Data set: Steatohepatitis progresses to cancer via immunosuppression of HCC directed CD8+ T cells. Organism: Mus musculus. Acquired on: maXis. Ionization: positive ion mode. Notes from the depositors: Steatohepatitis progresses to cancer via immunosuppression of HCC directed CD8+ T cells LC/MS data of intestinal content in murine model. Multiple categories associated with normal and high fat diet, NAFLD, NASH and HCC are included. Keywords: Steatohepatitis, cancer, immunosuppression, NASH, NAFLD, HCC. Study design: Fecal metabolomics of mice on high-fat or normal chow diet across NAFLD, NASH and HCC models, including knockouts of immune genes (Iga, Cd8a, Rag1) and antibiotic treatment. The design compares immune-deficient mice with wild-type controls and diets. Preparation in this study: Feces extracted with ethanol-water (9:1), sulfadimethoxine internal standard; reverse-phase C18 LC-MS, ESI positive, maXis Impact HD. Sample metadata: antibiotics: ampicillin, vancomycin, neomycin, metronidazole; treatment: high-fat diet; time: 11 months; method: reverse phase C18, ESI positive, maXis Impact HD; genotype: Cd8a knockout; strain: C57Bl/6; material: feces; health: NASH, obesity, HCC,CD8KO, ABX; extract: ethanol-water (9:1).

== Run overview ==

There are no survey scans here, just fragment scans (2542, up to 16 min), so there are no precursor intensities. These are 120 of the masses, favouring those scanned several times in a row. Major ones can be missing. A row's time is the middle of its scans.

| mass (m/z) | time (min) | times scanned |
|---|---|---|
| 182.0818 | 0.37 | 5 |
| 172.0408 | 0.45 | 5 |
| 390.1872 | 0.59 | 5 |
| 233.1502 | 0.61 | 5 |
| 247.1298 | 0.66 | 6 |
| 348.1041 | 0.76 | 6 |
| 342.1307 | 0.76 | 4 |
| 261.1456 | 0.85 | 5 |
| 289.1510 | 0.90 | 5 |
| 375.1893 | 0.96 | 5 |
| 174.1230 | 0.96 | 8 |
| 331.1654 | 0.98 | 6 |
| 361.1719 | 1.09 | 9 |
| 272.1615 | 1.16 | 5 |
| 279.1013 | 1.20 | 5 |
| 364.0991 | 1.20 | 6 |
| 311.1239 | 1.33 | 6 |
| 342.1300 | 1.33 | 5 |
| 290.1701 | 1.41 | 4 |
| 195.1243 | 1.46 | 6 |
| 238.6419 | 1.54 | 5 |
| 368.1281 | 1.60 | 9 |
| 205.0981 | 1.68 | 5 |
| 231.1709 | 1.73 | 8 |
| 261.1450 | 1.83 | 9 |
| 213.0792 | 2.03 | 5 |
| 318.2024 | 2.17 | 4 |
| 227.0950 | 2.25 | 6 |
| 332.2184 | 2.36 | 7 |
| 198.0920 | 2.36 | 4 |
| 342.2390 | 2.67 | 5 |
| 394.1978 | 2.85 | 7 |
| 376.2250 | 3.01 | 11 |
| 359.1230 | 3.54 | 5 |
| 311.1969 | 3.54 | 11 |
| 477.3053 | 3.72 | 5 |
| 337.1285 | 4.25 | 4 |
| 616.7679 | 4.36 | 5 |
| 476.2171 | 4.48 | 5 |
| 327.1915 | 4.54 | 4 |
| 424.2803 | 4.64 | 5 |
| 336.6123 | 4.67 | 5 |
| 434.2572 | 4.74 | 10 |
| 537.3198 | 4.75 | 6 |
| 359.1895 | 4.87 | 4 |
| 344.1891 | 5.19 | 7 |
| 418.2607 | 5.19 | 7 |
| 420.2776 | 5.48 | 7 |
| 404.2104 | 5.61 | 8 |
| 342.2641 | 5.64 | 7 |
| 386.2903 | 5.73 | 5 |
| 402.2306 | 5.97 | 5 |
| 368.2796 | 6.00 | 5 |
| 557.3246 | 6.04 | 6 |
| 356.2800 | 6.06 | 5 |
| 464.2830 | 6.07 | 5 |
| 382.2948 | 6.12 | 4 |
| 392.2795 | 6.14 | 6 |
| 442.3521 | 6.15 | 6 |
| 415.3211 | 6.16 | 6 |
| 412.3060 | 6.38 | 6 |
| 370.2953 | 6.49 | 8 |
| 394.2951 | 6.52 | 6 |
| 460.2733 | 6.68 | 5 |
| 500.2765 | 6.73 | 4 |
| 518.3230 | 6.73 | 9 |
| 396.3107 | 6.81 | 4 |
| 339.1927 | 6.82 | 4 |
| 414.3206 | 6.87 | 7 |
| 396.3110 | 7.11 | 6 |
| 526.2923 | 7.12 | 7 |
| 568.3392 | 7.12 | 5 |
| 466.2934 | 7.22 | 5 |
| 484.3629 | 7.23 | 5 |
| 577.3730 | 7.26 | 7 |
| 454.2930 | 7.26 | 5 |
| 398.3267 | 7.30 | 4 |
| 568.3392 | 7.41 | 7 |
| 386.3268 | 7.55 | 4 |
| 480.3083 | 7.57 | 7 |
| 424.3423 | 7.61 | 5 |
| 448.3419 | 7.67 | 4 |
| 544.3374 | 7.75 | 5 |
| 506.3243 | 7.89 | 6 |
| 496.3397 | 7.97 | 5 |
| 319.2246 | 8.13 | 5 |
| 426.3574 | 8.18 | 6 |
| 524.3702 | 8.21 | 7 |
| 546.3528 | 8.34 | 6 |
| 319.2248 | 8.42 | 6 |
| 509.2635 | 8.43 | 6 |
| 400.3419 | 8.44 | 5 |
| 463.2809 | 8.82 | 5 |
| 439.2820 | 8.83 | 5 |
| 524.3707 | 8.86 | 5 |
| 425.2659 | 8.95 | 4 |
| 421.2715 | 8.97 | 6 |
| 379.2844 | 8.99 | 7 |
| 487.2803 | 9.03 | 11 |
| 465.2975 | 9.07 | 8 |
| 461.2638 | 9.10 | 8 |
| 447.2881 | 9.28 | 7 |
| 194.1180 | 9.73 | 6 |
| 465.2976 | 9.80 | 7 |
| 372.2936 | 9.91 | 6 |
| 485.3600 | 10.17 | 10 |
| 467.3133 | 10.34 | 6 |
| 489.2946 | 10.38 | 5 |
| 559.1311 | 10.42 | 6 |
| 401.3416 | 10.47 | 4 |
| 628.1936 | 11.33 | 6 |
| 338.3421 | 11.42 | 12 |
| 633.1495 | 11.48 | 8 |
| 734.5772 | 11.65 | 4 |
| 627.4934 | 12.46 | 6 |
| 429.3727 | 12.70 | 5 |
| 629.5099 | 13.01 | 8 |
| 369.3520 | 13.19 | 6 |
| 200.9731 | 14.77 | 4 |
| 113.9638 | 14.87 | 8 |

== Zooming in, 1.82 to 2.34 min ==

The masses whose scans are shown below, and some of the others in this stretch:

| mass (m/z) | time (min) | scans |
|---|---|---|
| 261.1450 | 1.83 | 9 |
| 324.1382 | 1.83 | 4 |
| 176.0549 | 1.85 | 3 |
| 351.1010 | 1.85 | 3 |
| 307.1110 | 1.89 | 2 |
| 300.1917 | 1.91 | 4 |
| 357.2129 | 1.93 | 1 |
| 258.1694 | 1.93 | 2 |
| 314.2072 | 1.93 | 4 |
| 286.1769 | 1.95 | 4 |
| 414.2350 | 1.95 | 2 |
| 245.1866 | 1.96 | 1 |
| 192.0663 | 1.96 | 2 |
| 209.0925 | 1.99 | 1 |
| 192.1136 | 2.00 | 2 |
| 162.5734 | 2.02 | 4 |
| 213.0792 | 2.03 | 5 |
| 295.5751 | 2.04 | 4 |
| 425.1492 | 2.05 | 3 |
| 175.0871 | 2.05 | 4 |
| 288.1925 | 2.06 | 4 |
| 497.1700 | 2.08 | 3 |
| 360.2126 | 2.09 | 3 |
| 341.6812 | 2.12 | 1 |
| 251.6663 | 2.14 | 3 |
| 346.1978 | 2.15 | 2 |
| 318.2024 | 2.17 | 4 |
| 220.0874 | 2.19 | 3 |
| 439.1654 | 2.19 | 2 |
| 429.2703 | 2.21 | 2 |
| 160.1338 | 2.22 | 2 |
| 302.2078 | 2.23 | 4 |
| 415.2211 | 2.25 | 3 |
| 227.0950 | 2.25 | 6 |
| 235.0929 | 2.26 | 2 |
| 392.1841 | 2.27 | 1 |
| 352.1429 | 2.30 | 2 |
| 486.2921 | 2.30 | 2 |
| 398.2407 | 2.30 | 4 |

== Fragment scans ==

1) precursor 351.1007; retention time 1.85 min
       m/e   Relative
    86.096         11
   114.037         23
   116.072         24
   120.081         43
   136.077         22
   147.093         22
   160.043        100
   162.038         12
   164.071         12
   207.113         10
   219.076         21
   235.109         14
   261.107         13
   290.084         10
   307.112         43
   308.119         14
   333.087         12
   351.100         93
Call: C16H19N2O5S+; most likely C16H18N2O5S as [M+H]+. No structure assigned.
Assigned peaks: m/z 351.100 C16H19N2O5S+ precursor; m/z 333.087 C16H17N2O4S+ (loss of H2O); m/z 307.112 C15H19N2O3S+ (loss of CO2); m/z 290.084 C15H16NO3S+ (loss of CH3NO2); m/z 261.107 C14H17N2OS+ (loss of C2H2O4); m/z 235.109 C12H15N2O3+; m/z 219.076 C11H11N2O3+; m/z 207.113 C11H15N2O2+; m/z 164.071 C9H10NO2+; m/z 160.043 C6H10NO2S+; m/z 147.093 C9H11N2+; m/z 136.077 C8H10NO+; m/z 120.081 C8H10N+; m/z 116.072 C5H10NO2+; m/z 114.037 C5H8NS+; m/z 86.096 C5H12N+
Ranked candidates for C16H18N2O5S [M+H]+: penicillin v, CC1(C)SC2C(NC(=O)COc3ccccc3)C(=O)N2C1C(=O)O, p=0.08; Penicillin X, CC1(C)SC2C(NC(=O)Cc3ccc(O)cc3)C(=O)N2C1C(=O)O, p=0.06; CC1CSC2C(NC(=O)C(O)c3ccccc3)C(=O)N2C1C(=O)O, p=0.03; not listed, p=0.83

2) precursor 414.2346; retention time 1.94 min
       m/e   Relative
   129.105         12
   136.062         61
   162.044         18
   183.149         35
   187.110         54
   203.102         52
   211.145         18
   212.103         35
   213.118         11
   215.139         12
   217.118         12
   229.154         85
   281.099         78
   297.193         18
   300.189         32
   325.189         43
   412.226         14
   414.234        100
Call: C18H32N5O6+; most likely C18H31N5O6 as [M+H]+. No structure assigned. Likely class: Polypeptides.
Assigned peaks: m/z 414.234 C18H32N5O6+ precursor; m/z 325.189 C15H25N4O4+ (loss of C3H7NO2); m/z 297.193 C14H25N4O3+; m/z 281.099 C14H17O6+; m/z 229.154 C11H21N2O3+; m/z 217.118 C9H17N2O4+; m/z 215.139 C10H19N2O3+; m/z 213.118 C5H17N4O5+; m/z 212.103 C9H14N3O3+; m/z 211.145 C11H19N2O2+; m/z 203.102 C8H15N2O4+; m/z 183.149 C10H19N2O+; m/z 136.062 C5H6N5+
Ranked candidates for C18H31N5O6 [M+H]+: CCC(C)C(NC(=O)C1CCCN1C(=O)C(N)CC(N)=O)C(=O)NC(C)C(=O)O (in silico), p=0.05; CC(C)CC(NC(=O)C1CCCN1C(=O)CNC(=O)CN)C(=O)NC(C)C(=O)O, p=0.04; CC(C)CC(NC(=O)C1CCCN1C(=O)C(N)CC(N)=O)C(=O)NC(C)C(=O)O (in silico), p=0.03; not listed, p=0.88

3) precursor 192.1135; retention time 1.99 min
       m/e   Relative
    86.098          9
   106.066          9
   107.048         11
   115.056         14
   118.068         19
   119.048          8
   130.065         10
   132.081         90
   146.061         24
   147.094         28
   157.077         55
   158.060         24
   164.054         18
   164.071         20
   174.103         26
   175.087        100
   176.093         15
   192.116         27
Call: Tentative composition C10H14N3O+. Another ion of the same compound would help confirm this.
Assigned peaks: m/z 175.087 C10H11N2O+ (loss of NH3); m/z 174.103 C10H12N3+ (loss of H2O); m/z 157.077 C10H9N2+ (loss of H2O + NH3); m/z 146.061 C9H8NO+ (loss of CH6N2); m/z 132.081 C9H10N+ (loss of CH4N2O); m/z 130.065 C9H8N+ (loss of CH6N2O); m/z 119.048 C8H7O+ (loss of C2H7N3); m/z 106.066 C7H8N+ (loss of C3H6N2O)

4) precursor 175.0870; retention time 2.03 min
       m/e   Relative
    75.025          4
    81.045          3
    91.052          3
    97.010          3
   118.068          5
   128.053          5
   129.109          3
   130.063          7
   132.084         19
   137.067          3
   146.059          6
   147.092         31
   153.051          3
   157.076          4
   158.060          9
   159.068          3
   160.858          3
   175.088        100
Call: Composition C10H11N2O+; not identified further.
Assigned peaks: m/z 175.088 C10H11N2O+ precursor; m/z 158.060 C10H8NO+ (loss of NH3); m/z 157.076 C10H9N2+ (loss of H2O); m/z 147.092 C9H11N2+ (loss of CO); m/z 146.059 C9H8NO+ (loss of CH3N); m/z 130.063 C9H8N+ (loss of CH3NO); m/z 91.052 C7H7+ (loss of C3H4N2O); m/z 81.045 C4H5N2+ (loss of C6H6O)

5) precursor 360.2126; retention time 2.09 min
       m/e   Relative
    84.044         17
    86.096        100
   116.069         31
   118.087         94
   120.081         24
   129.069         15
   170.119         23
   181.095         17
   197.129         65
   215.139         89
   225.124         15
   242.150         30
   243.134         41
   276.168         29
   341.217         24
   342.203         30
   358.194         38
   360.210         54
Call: C16H30N3O6+; most likely C16H29N3O6 as [M+H]+. No structure assigned.
Assigned peaks: m/z 360.210 C16H30N3O6+ precursor; m/z 342.203 C16H28N3O5+ (loss of H2O); m/z 243.134 C11H19N2O4+; m/z 242.150 C11H20N3O3+; m/z 225.124 C11H17N2O3+; m/z 215.139 C10H19N2O3+; m/z 197.129 C10H17N2O2+; m/z 181.095 C9H13N2O2+; m/z 170.119 C9H16NO2+; m/z 129.069 C10H9+; m/z 120.081 C8H10N+; m/z 118.087 C5H12NO2+; m/z 116.069 C5H10NO2+; m/z 86.096 C5H12N+; m/z 84.044 C4H6NO+
Ranked candidates for C16H29N3O6 [M+H]+: Glu-Leu-Val, CC(C)CC(NC(=O)C(N)CCC(=O)O)C(=O)NC(C(=O)O)C(C)C, p=0.07; Glu-Ile-Val, CCC(C)C(NC(=O)C(N)CCC(=O)O)C(=O)NC(C(=O)O)C(C)C, p=0.06; not listed, p=0.87

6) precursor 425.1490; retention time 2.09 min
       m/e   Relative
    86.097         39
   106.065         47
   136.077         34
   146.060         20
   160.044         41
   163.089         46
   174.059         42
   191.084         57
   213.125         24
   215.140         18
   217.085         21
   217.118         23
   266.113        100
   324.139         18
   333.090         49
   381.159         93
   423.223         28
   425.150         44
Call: C18H25N4O6S+; most likely C18H24N4O6S as [M+H]+. No structure assigned. Likely class: Carboxylic acids and derivatives.
Assigned peaks: m/z 425.150 C18H25N4O6S+ precursor; m/z 381.159 C17H25N4O4S+ (loss of CO2); m/z 333.090 C16H17N2O4S+ (loss of C2H8N2O2); m/z 324.139 C15H22N3O3S+; m/z 266.113 C12H16N3O4+; m/z 217.118 C9H17N2O4+; m/z 217.085 C13H13O3+; m/z 215.140 C10H19N2O3+; m/z 174.059 C7H12NO2S+; m/z 163.089 C6H15N2OS+; m/z 160.044 C6H10NO2S+; m/z 146.060 C9H8NO+; m/z 136.077 C8H10NO+; m/z 106.065 C7H8N+; m/z 86.097 C5H12N+

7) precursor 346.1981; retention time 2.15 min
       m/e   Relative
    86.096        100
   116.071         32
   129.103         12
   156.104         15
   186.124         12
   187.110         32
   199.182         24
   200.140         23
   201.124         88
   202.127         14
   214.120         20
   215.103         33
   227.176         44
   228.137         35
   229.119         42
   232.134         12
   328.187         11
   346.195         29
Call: C15H28N3O6+; most likely C15H27N3O6 as [M+H]+. No structure assigned.
Assigned peaks: m/z 346.195 C15H28N3O6+ precursor; m/z 328.187 C15H26N3O5+ (loss of H2O); m/z 232.134 C14H18NO2+; m/z 229.119 C10H17N2O4+; m/z 227.176 C12H23N2O2+; m/z 215.103 C9H15N2O4+; m/z 201.124 C9H17N2O3+; m/z 200.140 C9H18N3O2+; m/z 199.182 C11H23N2O+; m/z 186.124 C8H16N3O2+; m/z 129.103 C6H13N2O+; m/z 116.071 C5H10NO2+; m/z 86.096 C5H12N+

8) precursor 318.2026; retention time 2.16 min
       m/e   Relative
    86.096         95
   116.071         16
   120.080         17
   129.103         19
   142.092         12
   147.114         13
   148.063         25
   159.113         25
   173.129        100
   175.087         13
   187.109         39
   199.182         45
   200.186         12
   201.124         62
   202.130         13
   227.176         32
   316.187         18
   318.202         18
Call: C14H28N3O5+; most likely C14H27N3O5 as [M+H]+. No structure assigned.
Assigned peaks: m/z 318.202 C14H28N3O5+ precursor; m/z 227.176 C12H23N2O2+ (loss of C2H5NO3); m/z 201.124 C9H17N2O3+; m/z 199.182 C11H23N2O+; m/z 187.109 C8H15N2O3+; m/z 173.129 C8H17N2O2+; m/z 159.113 C7H15N2O2+; m/z 147.114 C6H15N2O2+; m/z 129.103 C6H13N2O+; m/z 120.080 C8H10N+; m/z 116.071 C5H10NO2+; m/z 86.096 C5H12N+

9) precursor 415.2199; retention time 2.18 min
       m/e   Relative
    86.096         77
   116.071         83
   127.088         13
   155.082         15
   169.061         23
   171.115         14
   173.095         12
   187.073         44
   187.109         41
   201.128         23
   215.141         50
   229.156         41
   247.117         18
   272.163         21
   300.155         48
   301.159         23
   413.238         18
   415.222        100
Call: C18H31N4O7+; most likely C18H30N4O7 as [M+H]+. No structure assigned.
Assigned peaks: m/z 415.222 C18H31N4O7+ precursor; m/z 300.155 C13H22N3O5+; m/z 247.117 C11H19O6+; m/z 201.128 C14H17O+; m/z 187.109 C8H15N2O3+; m/z 187.073 C7H11N2O4+; m/z 171.115 C13H15+; m/z 169.061 C7H9N2O3+; m/z 155.082 C7H11N2O2+; m/z 127.088 C6H11N2O+; m/z 116.071 C5H10NO2+; m/z 86.096 C5H12N+

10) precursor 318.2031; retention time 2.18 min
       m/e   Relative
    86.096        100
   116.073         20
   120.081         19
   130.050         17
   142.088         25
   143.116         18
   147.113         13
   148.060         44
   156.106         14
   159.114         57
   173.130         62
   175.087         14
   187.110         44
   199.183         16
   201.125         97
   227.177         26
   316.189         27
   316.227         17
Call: C14H28N3O5+; most likely C14H27N3O5 as [M+H]+. No structure assigned.
Assigned peaks: m/z 227.177 C12H23N2O2+ (loss of C2H5NO3); m/z 201.125 C9H17N2O3+; m/z 173.130 C8H17N2O2+; m/z 159.114 C7H15N2O2+; m/z 148.060 C5H10NO4+; m/z 147.113 C6H15N2O2+; m/z 143.116 C7H15N2O+; m/z 130.050 C5H8NO3+; m/z 120.081 C8H10N+; m/z 86.096 C5H12N+

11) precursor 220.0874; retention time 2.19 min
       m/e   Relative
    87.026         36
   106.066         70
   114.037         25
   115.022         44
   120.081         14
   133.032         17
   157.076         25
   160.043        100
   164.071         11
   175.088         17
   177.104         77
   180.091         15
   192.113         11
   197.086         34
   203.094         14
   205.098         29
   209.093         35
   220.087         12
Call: By mass alone: 120.081 C8H10N+, 106.066 C7H8N+.

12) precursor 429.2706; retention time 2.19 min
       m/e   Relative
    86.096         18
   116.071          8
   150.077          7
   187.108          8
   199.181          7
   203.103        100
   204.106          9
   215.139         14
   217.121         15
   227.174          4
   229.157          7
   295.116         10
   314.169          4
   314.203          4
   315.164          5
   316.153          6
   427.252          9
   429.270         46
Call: C20H37N4O6+; most likely C20H36N4O6 as [M+H]+. No structure assigned. This scan alone may not settle the call.
Assigned peaks: m/z 429.270 C20H37N4O6+ precursor; m/z 316.153 C13H22N3O6+; m/z 315.164 C13H23N4O5+; m/z 314.169 C14H24N3O5+; m/z 227.174 C12H23N2O2+; m/z 217.121 C14H17O2+; m/z 215.139 C10H19N2O3+; m/z 203.103 C8H15N2O4+; m/z 199.181 C11H23N2O+; m/z 187.108 C8H15N2O3+; m/z 150.077 C5H12NO4+; m/z 116.071 C5H10NO2+; m/z 86.096 C5H12N+

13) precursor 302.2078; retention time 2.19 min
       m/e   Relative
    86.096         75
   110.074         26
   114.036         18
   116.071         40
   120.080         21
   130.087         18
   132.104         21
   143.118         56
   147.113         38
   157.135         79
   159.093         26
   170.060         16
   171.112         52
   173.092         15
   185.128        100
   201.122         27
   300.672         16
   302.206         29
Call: C14H28N3O4+; most likely C14H27N3O4 as [M+H]+. No structure assigned.
Assigned peaks: m/z 302.206 C14H28N3O4+ precursor; m/z 201.122 C9H17N2O3+; m/z 185.128 C9H17N2O2+; m/z 173.092 C7H13N2O3+; m/z 171.112 C8H15N2O2+; m/z 159.093 C10H11N2+; m/z 157.135 C8H17N2O+; m/z 147.113 C6H15N2O2+; m/z 143.118 C7H15N2O+; m/z 130.087 C6H12NO2+; m/z 120.080 C8H10N+; m/z 116.071 C5H10NO2+; m/z 86.096 C5H12N+
Ranked candidates for C14H27N3O4 [M+H]+: Ala-Ile-Val, CCC(C)C(NC(=O)C(C)N)C(=O)NC(C(=O)O)C(C)C, p=0.06; Ala-Leu-Val, CC(C)CC(NC(=O)C(C)N)C(=O)NC(C(=O)O)C(C)C, p=0.04; not listed, p=0.90

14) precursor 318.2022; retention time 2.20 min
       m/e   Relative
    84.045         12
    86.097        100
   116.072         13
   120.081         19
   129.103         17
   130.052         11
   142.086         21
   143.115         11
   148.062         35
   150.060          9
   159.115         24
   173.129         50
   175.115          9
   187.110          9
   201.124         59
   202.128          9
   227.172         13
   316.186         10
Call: C14H28N3O5+; most likely C14H27N3O5 as [M+H]+. No structure assigned.
Assigned peaks: m/z 201.124 C9H17N2O3+; m/z 173.129 C8H17N2O2+; m/z 142.086 C7H12NO2+; m/z 129.103 C6H13N2O+; m/z 120.081 C8H10N+; m/z 86.097 C5H12N+; m/z 84.045 C4H6NO+

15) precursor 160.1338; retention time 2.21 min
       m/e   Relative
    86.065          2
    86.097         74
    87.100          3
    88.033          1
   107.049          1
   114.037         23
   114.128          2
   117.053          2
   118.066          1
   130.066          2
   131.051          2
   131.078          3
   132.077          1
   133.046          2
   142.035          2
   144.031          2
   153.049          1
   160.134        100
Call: Composition C8H18NO2+; not identified further. This scan alone may not settle the call.
Assigned peaks: m/z 160.134 C8H18NO2+ precursor; m/z 86.097 C5H12N+ (loss of C3H6O2)

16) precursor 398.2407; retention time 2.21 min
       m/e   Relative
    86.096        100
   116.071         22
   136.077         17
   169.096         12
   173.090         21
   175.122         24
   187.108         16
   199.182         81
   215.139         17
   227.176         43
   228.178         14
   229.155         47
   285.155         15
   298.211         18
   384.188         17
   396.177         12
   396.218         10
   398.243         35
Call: By mass alone: 116.071 C5H10NO2+, 86.096 C5H12N+.

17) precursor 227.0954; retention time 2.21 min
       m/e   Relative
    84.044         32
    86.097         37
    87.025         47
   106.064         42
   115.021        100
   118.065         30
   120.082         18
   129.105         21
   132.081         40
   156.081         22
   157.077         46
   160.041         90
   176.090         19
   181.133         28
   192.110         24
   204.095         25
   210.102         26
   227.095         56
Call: By mass alone: 132.081 C9H10N+, 86.097 C5H12N+.

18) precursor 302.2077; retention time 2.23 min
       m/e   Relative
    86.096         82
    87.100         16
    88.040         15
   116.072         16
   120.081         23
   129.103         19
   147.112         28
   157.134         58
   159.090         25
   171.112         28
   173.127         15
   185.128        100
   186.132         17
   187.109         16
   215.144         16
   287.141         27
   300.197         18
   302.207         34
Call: C14H28N3O4+; most likely C14H27N3O4 as [M+H]+. No structure assigned.
Assigned peaks: m/z 302.207 C14H28N3O4+ precursor; m/z 187.109 C8H15N2O3+; m/z 185.128 C9H17N2O2+; m/z 173.127 C8H17N2O2+; m/z 171.112 C8H15N2O2+; m/z 159.090 C10H11N2+; m/z 157.134 C8H17N2O+; m/z 147.112 C6H15N2O2+; m/z 129.103 C6H13N2O+; m/z 120.081 C8H10N+; m/z 116.072 C5H10NO2+; m/z 88.040 C3H6NO2+; m/z 86.096 C5H12N+
Ranked candidates for C14H27N3O4 [M+H]+: Ala-Ile-Val, CCC(C)C(NC(=O)C(C)N)C(=O)NC(C(=O)O)C(C)C, p=0.06; Ala-Leu-Val, CC(C)CC(NC(=O)C(C)N)C(=O)NC(C(=O)O)C(C)C, p=0.04; not listed, p=0.90

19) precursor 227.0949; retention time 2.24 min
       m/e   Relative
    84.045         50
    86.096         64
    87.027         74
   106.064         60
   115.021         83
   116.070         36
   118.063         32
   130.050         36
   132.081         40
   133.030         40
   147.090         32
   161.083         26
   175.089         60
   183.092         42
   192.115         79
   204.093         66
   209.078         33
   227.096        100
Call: By mass alone: 132.081 C9H10N+, 86.096 C5H12N+, 84.045 C4H6NO+.

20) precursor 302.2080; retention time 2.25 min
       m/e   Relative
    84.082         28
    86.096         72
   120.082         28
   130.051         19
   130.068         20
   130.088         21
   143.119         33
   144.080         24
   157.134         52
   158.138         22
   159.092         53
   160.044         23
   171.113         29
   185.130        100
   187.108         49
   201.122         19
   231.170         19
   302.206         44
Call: C14H28N3O4+; most likely C14H27N3O4 as [M+H]+. No structure assigned. This scan alone may not settle the call.
Assigned peaks: m/z 302.206 C14H28N3O4+ precursor; m/z 231.170 C11H23N2O3+ (loss of C3H5NO); m/z 201.122 C9H17N2O3+; m/z 187.108 C8H15N2O3+; m/z 185.130 C9H17N2O2+; m/z 171.113 C8H15N2O2+; m/z 159.092 C10H11N2+; m/z 157.134 C8H17N2O+; m/z 144.080 C10H10N+; m/z 143.119 C7H15N2O+; m/z 130.051 C5H8NO3+; m/z 120.082 C8H10N+; m/z 86.096 C5H12N+; m/z 84.082 C5H10N+
Ranked candidates for C14H27N3O4 [M+H]+: Ala-Leu-Val, CC(C)CC(NC(=O)C(C)N)C(=O)NC(C(=O)O)C(C)C, p=0.15; Ala-Ile-Val, CCC(C)C(NC(=O)C(C)N)C(=O)NC(C(=O)O)C(C)C, p=0.08; Ala-Val-Leu, CC(C)CC(NC(=O)C(NC(=O)C(C)N)C(C)C)C(=O)O, p=0.03; not listed, p=0.74

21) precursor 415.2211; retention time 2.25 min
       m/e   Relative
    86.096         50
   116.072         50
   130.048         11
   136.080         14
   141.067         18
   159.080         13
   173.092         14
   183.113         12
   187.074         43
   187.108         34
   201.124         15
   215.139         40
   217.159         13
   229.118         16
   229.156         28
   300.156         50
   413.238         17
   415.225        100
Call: By mass alone: 86.096 C5H12N+.

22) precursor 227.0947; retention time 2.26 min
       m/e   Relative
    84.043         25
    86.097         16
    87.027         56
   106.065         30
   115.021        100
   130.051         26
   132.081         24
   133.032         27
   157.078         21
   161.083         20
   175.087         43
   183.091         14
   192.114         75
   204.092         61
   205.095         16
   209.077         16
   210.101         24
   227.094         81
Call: By mass alone: 86.097 C5H12N+.

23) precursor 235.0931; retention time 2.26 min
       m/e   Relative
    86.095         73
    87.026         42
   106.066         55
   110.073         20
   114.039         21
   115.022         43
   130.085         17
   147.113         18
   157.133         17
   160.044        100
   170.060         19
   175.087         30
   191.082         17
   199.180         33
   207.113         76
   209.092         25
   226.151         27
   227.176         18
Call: By mass alone: 106.066 C7H8N+.

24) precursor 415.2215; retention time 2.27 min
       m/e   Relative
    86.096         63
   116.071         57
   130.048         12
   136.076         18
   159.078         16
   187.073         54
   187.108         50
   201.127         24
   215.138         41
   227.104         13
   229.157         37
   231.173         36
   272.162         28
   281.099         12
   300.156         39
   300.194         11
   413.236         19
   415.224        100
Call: By mass alone: 116.071 C5H10NO2+, 86.096 C5H12N+. Candidate ion formulas, none certain: C23H31N2O5+ 0.31.

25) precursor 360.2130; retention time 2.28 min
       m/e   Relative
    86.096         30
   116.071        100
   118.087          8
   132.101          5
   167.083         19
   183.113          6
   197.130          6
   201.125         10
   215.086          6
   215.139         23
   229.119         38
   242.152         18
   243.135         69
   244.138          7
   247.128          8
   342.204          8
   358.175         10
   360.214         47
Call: C16H30N3O6+; most likely C16H29N3O6 as [M+H]+. No structure assigned.
Assigned peaks: m/z 360.214 C16H30N3O6+ precursor; m/z 342.204 C16H28N3O5+ (loss of H2O); m/z 247.128 C10H19N2O5+; m/z 243.135 C11H19N2O4+; m/z 242.152 C11H20N3O3+; m/z 229.119 C10H17N2O4+; m/z 215.139 C10H19N2O3+; m/z 201.125 C9H17N2O3+; m/z 183.113 C9H15N2O2+; m/z 132.101 C6H14NO2+; m/z 118.087 C5H12NO2+; m/z 116.071 C5H10NO2+; m/z 86.096 C5H12N+

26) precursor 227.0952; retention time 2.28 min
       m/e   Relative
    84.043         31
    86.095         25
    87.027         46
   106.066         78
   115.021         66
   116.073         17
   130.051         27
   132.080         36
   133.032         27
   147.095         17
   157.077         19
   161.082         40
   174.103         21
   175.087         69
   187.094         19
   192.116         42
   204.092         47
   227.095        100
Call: By mass alone: 86.095 C5H12N+.

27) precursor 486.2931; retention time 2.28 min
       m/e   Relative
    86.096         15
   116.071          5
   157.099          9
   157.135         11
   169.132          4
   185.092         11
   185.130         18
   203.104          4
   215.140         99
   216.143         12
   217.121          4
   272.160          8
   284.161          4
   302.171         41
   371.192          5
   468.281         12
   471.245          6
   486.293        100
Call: C22H40N5O7+; most likely C22H39N5O7 as [M+H]+. No structure assigned. Likely class: Polypeptides.
Assigned peaks: m/z 486.293 C22H40N5O7+ precursor; m/z 468.281 C22H38N5O6+ (loss of H2O); m/z 302.171 C13H24N3O5+; m/z 284.161 C13H22N3O4+; m/z 272.160 C12H22N3O4+; m/z 217.121 C14H17O2+; m/z 215.140 C10H19N2O3+; m/z 203.104 C8H15N2O4+; m/z 185.130 C9H17N2O2+; m/z 185.092 C8H13N2O3+; m/z 157.135 C8H17N2O+; m/z 116.071 C5H10NO2+; m/z 86.096 C5H12N+
Ranked candidates for C22H39N5O7 [M+H]+: CC(C)CC(N)C(=O)NC(C)C(=O)NC(CO)C(=O)N1CCCC1C(=O)NC(C(=O)O)C(C)C (in silico), p=0.09; CC(C)CC(NC(=O)C(C)N)C(=O)NC(CO)C(=O)N1CCCC1C(=O)NC(C(=O)O)C(C)C (in silico), p=0.03; not listed, p=0.88

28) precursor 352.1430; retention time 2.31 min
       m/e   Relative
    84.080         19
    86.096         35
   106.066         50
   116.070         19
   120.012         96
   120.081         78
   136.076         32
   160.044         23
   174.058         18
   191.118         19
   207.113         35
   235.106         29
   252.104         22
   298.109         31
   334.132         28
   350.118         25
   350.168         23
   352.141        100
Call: C14H26NO7S+; most likely C14H25NO7S as [M+H]+. No structure assigned. This scan alone may not settle the call.
Assigned peaks: m/z 352.141 C14H26NO7S+ precursor; m/z 334.132 C14H24NO6S+ (loss of H2O); m/z 298.109 C14H20NO4S+ (loss of 3 H2O); m/z 252.104 C13H18NO2S+; m/z 174.058 C7H12NO2S+; m/z 160.044 C6H10NO2S+; m/z 136.076 C8H10NO+; m/z 120.081 C8H10N+; m/z 120.012 C3H6NO2S+; m/z 116.070 C5H10NO2+; m/z 106.066 C7H8N+; m/z 86.096 C5H12N+; m/z 84.080 C5H10N+

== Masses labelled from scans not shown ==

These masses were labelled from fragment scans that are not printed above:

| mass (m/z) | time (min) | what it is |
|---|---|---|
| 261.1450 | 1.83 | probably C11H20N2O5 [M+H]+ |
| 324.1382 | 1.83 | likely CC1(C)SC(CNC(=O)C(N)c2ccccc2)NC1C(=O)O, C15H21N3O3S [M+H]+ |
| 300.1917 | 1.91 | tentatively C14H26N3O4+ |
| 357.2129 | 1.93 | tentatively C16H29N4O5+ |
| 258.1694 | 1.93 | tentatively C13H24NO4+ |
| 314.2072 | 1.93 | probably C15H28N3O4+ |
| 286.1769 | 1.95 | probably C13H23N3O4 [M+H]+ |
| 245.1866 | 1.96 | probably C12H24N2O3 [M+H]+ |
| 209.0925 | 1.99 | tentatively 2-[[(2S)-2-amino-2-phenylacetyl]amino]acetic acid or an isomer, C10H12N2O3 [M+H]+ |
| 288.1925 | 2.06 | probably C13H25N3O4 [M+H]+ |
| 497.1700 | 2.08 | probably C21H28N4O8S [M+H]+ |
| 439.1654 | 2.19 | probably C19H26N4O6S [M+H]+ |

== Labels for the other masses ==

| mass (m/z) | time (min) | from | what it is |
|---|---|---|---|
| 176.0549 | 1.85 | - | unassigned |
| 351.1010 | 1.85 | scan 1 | probably C16H18N2O5S [M+H]+ |
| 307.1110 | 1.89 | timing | probably [M+H-NH3]+ of the molecule that gives 324.1382 (likely CC1(C)SC(CNC(=O)C(N)c2ccccc2)NC1C(=O)O) |
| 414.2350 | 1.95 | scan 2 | probably C18H31N5O6 [M+H]+ |
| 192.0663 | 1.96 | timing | probably [M+H-NH3]+ of the molecule that gives 209.0925 (C10H12N2O3) |
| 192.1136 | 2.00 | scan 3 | tentatively C10H14N3O+ |
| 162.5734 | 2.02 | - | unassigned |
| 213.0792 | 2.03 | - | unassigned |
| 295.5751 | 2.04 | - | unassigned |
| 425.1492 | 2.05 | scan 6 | probably C18H24N4O6S [M+H]+ |
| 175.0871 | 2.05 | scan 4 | C10H11N2O+ |
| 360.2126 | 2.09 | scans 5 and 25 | probably C16H29N3O6 [M+H]+ |
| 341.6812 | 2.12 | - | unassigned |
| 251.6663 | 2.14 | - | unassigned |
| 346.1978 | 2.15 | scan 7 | probably C15H27N3O6 [M+H]+ |
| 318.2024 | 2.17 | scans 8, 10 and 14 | probably C14H27N3O5 [M+H]+ |
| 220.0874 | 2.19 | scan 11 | unassigned |
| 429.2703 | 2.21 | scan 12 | probably C20H36N4O6 [M+H]+ |
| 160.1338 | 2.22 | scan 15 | probably C8H18NO2+ |
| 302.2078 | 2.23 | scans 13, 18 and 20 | probably C14H27N3O4 [M+H]+ |
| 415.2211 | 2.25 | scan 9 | probably C18H30N4O7 [M+H]+ |
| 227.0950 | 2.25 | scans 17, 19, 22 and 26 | unassigned |
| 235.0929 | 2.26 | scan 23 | unassigned |
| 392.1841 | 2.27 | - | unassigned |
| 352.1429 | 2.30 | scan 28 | probably C14H25NO7S [M+H]+ |
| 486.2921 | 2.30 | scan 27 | probably C22H39N5O7 [M+H]+ |
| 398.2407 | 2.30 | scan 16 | unassigned |

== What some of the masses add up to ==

- At 1.83 min, 2 masses probably come from one molecule, likely CC1(C)SC(CNC(=O)C(N)c2ccccc2)NC1C(=O)O (C15H21N3O3S): 324.1382 [M+H]+ and 307.1110 [M+H-NH3]+.
- At 1.99 min, 2 masses probably come from one molecule, tentatively 2-[[(2S)-2-amino-2-phenylacetyl]amino]acetic acid or an isomer (C10H12N2O3): 209.0925 [M+H]+ and 192.0663 [M+H-NH3]+.